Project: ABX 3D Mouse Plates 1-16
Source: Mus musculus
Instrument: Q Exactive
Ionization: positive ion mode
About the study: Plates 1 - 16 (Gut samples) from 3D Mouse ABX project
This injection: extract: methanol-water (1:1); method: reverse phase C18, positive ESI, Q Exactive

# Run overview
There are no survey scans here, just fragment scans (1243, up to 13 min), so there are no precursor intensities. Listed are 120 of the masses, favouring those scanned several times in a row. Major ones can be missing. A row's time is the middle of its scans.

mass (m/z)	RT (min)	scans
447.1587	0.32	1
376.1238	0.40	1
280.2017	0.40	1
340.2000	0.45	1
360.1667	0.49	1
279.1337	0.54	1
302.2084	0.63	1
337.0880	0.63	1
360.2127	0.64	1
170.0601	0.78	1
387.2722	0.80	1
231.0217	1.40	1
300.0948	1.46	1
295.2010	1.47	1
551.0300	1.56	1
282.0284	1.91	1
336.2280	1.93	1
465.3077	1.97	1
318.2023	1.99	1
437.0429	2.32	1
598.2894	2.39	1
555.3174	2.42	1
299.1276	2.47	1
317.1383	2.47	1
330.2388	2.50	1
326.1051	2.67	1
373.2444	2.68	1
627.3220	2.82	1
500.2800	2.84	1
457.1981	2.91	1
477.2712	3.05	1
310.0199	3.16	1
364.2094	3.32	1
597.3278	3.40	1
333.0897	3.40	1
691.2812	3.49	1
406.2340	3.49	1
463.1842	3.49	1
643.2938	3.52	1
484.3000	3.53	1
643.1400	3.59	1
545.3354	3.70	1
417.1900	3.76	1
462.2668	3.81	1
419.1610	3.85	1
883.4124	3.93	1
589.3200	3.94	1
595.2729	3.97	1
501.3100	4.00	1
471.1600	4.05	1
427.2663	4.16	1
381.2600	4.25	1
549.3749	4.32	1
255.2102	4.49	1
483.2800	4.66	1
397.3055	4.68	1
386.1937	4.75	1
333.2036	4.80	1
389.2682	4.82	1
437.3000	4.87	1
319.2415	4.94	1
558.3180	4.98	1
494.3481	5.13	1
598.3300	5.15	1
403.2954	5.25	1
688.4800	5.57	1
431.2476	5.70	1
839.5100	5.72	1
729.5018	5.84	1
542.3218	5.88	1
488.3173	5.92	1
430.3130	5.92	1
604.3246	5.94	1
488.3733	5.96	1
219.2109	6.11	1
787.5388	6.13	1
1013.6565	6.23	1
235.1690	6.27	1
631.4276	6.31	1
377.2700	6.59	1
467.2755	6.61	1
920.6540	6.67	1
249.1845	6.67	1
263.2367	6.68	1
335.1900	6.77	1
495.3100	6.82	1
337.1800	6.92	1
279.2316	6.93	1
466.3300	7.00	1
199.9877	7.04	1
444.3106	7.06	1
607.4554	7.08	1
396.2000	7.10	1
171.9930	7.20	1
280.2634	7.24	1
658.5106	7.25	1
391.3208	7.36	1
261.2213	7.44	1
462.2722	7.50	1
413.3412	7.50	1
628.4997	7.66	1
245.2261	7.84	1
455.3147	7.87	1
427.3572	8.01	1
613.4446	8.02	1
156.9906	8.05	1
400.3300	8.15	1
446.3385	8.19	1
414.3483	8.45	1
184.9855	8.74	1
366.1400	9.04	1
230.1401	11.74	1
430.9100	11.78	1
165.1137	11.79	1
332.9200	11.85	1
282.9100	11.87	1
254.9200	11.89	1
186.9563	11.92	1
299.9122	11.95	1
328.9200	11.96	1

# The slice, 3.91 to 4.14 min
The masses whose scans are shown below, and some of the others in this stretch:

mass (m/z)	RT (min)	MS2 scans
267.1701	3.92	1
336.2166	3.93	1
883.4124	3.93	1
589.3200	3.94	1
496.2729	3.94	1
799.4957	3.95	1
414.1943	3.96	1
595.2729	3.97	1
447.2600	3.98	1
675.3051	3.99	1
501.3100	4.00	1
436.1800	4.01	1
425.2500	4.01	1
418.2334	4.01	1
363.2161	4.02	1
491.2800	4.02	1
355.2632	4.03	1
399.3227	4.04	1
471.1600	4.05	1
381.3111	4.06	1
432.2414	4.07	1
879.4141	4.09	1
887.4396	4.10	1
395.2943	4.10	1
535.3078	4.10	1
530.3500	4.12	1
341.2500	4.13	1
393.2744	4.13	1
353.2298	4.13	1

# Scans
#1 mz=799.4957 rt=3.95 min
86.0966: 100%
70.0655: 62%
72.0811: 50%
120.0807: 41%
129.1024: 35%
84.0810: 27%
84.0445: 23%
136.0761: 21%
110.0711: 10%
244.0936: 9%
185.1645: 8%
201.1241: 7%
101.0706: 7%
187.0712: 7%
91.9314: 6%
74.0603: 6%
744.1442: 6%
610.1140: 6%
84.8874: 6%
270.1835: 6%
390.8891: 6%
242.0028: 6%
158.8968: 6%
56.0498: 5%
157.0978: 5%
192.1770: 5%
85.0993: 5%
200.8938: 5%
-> Fragments with one fitting formula: 136.0761 C8H10NO+, 129.1024 C6H13N2O+, 120.0807 C8H10N+, 110.0711 C5H8N3+, 101.0706 C4H9N2O+, 86.0966 C5H12N+, 84.0810 C5H10N+, 84.0445 C4H6NO+, 74.0603 C3H8NO+, 72.0811 C4H10N+, 70.0655 C4H8N+, 56.0498 C3H6N+. Commonly read as 136.0761 (tyrosine immonium), 120.0807 (phenylalanine immonium), 86.0966 (leucine or isoleucine immonium), though other structures fit.

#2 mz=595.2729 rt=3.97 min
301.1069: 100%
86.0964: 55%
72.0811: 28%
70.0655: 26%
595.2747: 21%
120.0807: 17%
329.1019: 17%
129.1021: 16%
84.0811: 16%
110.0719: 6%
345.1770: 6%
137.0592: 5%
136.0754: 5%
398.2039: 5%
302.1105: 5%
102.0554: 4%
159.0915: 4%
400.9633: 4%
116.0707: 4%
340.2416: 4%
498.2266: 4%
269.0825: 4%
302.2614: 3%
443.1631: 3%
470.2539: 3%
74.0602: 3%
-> Fragments with one fitting formula: 120.0807 C8H10N+, 86.0964 C5H12N+, 84.0811 C5H10N+, 72.0811 C4H10N+, 70.0655 C4H8N+. Commonly read as 120.0807 (phenylalanine immonium), 86.0964 (leucine or isoleucine immonium), 84.0811 (lysine or pipecolate immonium), though other structures fit.

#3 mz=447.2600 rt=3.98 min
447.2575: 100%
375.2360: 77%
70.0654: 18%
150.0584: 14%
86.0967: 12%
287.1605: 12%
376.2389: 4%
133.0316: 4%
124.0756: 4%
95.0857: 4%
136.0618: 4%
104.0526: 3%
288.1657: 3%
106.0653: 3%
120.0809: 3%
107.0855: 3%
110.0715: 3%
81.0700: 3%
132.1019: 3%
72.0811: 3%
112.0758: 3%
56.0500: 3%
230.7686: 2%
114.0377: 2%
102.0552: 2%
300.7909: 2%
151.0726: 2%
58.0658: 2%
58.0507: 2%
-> Fragments with one fitting formula: 86.0967 C5H12N+, 70.0654 C4H8N+. Commonly read as 86.0967 (leucine or isoleucine immonium), 70.0654 (proline immonium), though other structures fit.

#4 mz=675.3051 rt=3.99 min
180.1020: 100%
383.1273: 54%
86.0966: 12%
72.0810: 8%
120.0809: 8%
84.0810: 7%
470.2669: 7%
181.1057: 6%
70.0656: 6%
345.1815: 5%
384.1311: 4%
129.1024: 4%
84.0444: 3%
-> Fragments with one fitting formula: 120.0809 C8H10N+, 86.0966 C5H12N+, 84.0810 C5H10N+, 72.0810 C4H10N+, 70.0656 C4H8N+. Tentative formulas, best first: C37H47N4O4S2+, score 0.13.

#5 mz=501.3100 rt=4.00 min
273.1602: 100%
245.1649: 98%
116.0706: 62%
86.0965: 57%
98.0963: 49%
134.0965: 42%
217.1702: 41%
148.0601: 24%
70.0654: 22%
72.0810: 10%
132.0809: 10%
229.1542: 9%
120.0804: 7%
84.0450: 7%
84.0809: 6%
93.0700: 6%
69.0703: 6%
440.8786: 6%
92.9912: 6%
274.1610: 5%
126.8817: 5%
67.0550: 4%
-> Fragments with one fitting formula: 134.0965 C9H12N+, 132.0809 C9H10N+, 120.0804 C8H10N+, 116.0706 C5H10NO2+, 98.0963 C6H12N+, 93.0700 C7H9+, 86.0965 C5H12N+, 84.0809 C5H10N+, 84.0450 C4H6NO+, 72.0810 C4H10N+, 70.0654 C4H8N+, 69.0703 C5H9+. Commonly read as 86.0965 (leucine or isoleucine immonium), 70.0654 (proline immonium), though other structures fit. Tentative formulas, best first: C32H41N2O3+, score 0.21.

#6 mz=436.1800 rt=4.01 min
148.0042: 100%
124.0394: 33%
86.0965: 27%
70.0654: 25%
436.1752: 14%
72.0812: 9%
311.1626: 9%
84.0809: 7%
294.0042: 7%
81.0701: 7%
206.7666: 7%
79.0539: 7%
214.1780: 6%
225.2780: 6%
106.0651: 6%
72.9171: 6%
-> Fragments with one fitting formula: 124.0394 C6H6NO2+, 106.0651 C7H8N+, 86.0965 C5H12N+, 84.0809 C5H10N+, 81.0701 C6H9+, 79.0539 C6H7+, 72.0812 C4H10N+, 70.0654 C4H8N+. Commonly read as 86.0965 (leucine or isoleucine immonium), 70.0654 (proline immonium), though other structures fit.

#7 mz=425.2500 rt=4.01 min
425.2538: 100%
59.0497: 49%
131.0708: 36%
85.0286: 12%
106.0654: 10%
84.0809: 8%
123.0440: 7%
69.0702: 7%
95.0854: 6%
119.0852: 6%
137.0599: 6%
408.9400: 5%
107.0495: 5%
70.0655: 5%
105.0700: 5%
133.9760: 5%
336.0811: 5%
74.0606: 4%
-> Fragments with one fitting formula: 131.0708 C6H11O3+, 119.0852 C9H11+, 107.0495 C7H7O+, 106.0654 C7H8N+, 105.0700 C8H9+, 95.0854 C7H11+, 85.0286 C4H5O2+, 84.0809 C5H10N+, 74.0606 C3H8NO+, 70.0655 C4H8N+, 69.0702 C5H9+, 59.0497 C3H7O+. Commonly read as 84.0809 (lysine or pipecolate immonium), though other structures fit.

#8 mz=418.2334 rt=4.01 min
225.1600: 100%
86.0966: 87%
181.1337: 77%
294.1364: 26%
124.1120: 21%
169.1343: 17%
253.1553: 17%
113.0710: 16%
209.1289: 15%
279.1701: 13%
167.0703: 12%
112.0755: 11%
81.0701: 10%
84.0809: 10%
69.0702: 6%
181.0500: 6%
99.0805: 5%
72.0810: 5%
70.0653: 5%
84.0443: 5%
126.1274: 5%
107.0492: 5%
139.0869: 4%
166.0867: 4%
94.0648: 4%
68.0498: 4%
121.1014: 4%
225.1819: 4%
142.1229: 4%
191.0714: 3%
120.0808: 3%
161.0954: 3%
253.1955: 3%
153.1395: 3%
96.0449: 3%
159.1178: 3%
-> Fragments with one fitting formula: 169.1343 C9H17N2O+, 124.1120 C8H14N+, 113.0710 C5H9N2O+, 99.0805 C6H11O+, 86.0966 C5H12N+, 84.0809 C5H10N+, 81.0701 C6H9+, 72.0810 C4H10N+, 69.0702 C5H9+. Commonly read as 86.0966 (leucine or isoleucine immonium), though other structures fit. Tentative formulas, best first: C22H32N3O5+, score 0.47.

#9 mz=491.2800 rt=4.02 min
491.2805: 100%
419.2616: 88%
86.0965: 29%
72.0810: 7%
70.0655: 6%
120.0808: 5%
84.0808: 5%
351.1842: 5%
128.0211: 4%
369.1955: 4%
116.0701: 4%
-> Fragments with one fitting formula: 120.0808 C8H10N+, 86.0965 C5H12N+, 84.0808 C5H10N+, 72.0810 C4H10N+, 70.0655 C4H8N+. Commonly read as 86.0965 (leucine or isoleucine immonium), though other structures fit. Tentative formulas, best first: C32H35N4O+, score 0.19.

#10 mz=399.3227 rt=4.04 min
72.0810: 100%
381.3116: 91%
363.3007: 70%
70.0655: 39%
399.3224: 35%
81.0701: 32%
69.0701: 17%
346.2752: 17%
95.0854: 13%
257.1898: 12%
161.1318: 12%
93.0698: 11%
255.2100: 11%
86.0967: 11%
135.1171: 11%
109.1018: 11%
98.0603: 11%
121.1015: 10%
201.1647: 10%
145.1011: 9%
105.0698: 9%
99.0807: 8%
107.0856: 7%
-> Ion C22H43N2O4+, likely [M+H]+ of C22H42N2O4; structure open. Estimated probability 0.80.
Peak assignments: 69.0701: C5H9+; 70.0655: C4H8N+; 72.0810: C4H10N+; 81.0701: C6H9+; 86.0967: C5H12N+; 93.0698: C7H9+; 95.0854: C7H11+; 98.0603: C5H8NO+; 99.0807: C6H11O+; 105.0698: C8H9+; 107.0856: C8H11+; 109.1018: C8H13+; 121.1015: C9H13+; 135.1171: C10H15+; 145.1011: C11H13+; 161.1318: C12H17+; 201.1647: C15H21+; 255.2100: C19H27+; 346.2752: C22H36NO2+ (2 H2O + NH3 lost); 363.3007: C22H39N2O2+ (2 H2O lost); 381.3116: C22H41N2O3+ (H2O lost); 399.3224: precursor

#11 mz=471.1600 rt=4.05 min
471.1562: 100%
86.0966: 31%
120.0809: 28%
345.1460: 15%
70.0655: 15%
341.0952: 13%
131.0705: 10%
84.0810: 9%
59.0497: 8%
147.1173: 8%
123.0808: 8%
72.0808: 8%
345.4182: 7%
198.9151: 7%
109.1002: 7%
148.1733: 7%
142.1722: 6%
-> Fragments with one fitting formula: 147.1173 C11H15+, 131.0705 C6H11O3+, 123.0808 C8H11O+, 120.0809 C8H10N+, 86.0966 C5H12N+, 84.0810 C5H10N+, 72.0808 C4H10N+, 70.0655 C4H8N+, 59.0497 C3H7O+. Commonly read as 120.0809 (phenylalanine immonium), 86.0966 (leucine or isoleucine immonium), 84.0810 (lysine or pipecolate immonium), though other structures fit. Tentative formulas, best first: C20H27N2O11+, score 0.35.

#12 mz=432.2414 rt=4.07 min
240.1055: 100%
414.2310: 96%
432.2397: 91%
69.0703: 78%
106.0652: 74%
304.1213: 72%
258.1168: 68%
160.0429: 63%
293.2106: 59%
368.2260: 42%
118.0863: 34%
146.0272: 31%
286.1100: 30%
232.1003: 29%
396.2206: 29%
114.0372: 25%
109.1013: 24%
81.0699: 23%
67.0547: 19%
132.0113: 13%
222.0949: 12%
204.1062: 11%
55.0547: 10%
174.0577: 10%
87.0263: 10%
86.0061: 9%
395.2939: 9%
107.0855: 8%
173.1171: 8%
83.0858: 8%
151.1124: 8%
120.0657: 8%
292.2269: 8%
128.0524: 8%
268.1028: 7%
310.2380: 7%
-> Ion C21H38NO6S+, likely [M+H]+ of C21H37NO6S; structure open. Estimated probability 0.74.
Peak assignments: 55.0547: C4H7+; 67.0547: C5H7+; 69.0703: C5H9+; 81.0699: C6H9+; 83.0858: C6H11+; 86.0061: C3H4NS+; 87.0263: C4H7S+; 106.0652: C7H8N+; 107.0855: C8H11+; 109.1013: C8H13+; 114.0372: C5H8NS+; 118.0863: C5H12NO2+; 120.0657: C4H10NO3+; 128.0524: C6H10NS+; 132.0113: C4H6NO2S+; 146.0272: C5H8NO2S+; 151.1124: C10H15O+; 160.0429: C6H10NO2S+; 173.1171: C9H17O3+; 174.0577: C7H12NO2S+; 204.1062: C9H18NO2S+; 222.0949: C12H16NOS+; 232.1003: C10H18NO3S+; 240.1055: C12H18NO2S+; 258.1168: C12H20NO3S+; 286.1100: C13H20NO4S+; 292.2269: C18H30NO2+; 293.2106: C18H29O3+; 304.1213: C13H22NO5S+; 310.2380: C18H32NO3+; 368.2260: C20H34NO3S+ (CH2O2 + H2O lost); 396.2206: C21H34NO4S+ (2 H2O lost); 414.2310: C21H36NO5S+ (H2O lost); 432.2397: precursor

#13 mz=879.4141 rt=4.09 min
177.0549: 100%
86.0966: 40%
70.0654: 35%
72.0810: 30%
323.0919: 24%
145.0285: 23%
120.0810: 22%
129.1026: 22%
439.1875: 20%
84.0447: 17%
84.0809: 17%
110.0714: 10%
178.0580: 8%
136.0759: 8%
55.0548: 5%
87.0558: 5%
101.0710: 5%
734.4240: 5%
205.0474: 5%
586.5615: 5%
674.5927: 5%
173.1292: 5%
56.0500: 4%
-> Fragments with one fitting formula: 136.0759 C8H10NO+, 129.1026 C6H13N2O+, 120.0810 C8H10N+, 110.0714 C5H8N3+, 101.0710 C4H9N2O+, 87.0558 C3H7N2O+, 86.0966 C5H12N+, 84.0809 C5H10N+, 84.0447 C4H6NO+, 72.0810 C4H10N+, 70.0654 C4H8N+, 55.0548 C4H7+. Commonly read as 120.0810 (phenylalanine immonium), 86.0966 (leucine or isoleucine immonium), 84.0809 (lysine or pipecolate immonium), though other structures fit.

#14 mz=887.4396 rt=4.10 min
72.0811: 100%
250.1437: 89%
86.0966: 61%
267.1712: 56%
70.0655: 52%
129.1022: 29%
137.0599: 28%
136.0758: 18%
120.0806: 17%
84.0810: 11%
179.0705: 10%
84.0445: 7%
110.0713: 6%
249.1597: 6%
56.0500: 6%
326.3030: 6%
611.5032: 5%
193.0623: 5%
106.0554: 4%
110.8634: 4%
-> Best ion formula, uncertain: C38H63N8O16+. This scan alone may not settle the call. Estimated probability 0.65.
Peak assignments: 56.0500: C3H6N+; 70.0655: C4H8N+; 72.0811: C4H10N+; 84.0445: C4H6NO+; 84.0810: C5H10N+; 86.0966: C5H12N+; 110.0713: C5H8N3+; 120.0806: C8H10N+; 129.1022: C6H13N2O+; 136.0758: C8H10NO+; 137.0599: C8H9O2+; 179.0705: C10H11O3+; 249.1597: C14H21N2O2+; 250.1437: C14H20NO3+; 267.1712: C14H23N2O3+; 326.3030: C16H36N7+

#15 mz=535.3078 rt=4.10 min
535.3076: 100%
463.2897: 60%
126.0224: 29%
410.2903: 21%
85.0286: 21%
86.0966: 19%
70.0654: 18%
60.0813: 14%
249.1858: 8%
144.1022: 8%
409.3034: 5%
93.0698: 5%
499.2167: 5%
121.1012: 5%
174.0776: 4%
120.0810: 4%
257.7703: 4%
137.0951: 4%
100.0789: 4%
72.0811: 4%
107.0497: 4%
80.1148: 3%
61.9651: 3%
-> Fragments with one fitting formula: 144.1022 C7H14NO2+, 121.1012 C9H13+, 120.0810 C8H10N+, 107.0497 C7H7O+, 93.0698 C7H9+, 86.0966 C5H12N+, 85.0286 C4H5O2+, 72.0811 C4H10N+, 70.0654 C4H8N+, 60.0813 C3H10N+. Commonly read as 86.0966 (leucine or isoleucine immonium), 85.0286 (the acylcarnitine marker), 70.0654 (proline immonium), though other structures fit.

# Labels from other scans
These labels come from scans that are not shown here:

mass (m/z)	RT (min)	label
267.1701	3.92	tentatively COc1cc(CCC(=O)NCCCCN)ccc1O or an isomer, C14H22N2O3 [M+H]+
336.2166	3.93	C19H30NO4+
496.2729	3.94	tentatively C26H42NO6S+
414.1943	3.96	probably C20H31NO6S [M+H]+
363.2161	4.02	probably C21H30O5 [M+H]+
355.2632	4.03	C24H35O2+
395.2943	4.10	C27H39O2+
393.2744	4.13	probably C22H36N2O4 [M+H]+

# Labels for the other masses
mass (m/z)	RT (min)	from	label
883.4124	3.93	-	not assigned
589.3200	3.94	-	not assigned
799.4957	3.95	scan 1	not assigned
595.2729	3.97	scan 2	not assigned
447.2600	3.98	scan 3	not assigned
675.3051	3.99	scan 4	not assigned
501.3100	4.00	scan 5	not assigned
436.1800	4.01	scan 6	not assigned
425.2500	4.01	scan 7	not assigned
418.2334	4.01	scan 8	not assigned
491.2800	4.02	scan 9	not assigned
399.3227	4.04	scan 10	probably C22H42N2O4 [M+H]+
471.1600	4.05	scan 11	not assigned
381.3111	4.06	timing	probably [M+H-H2O]+ of the molecule that gives 399.3227 (C22H42N2O4)
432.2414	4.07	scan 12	probably C21H37NO6S [M+H]+
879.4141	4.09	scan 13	not assigned
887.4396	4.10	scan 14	tentatively C38H63N8O16+
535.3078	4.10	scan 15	not assigned
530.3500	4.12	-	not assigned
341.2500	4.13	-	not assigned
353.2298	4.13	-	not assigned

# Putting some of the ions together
- At 4.04 min, 2 masses probably come from one molecule, C22H42N2O4: 399.3227 [M+H]+ and 381.3111 [M+H-H2O]+.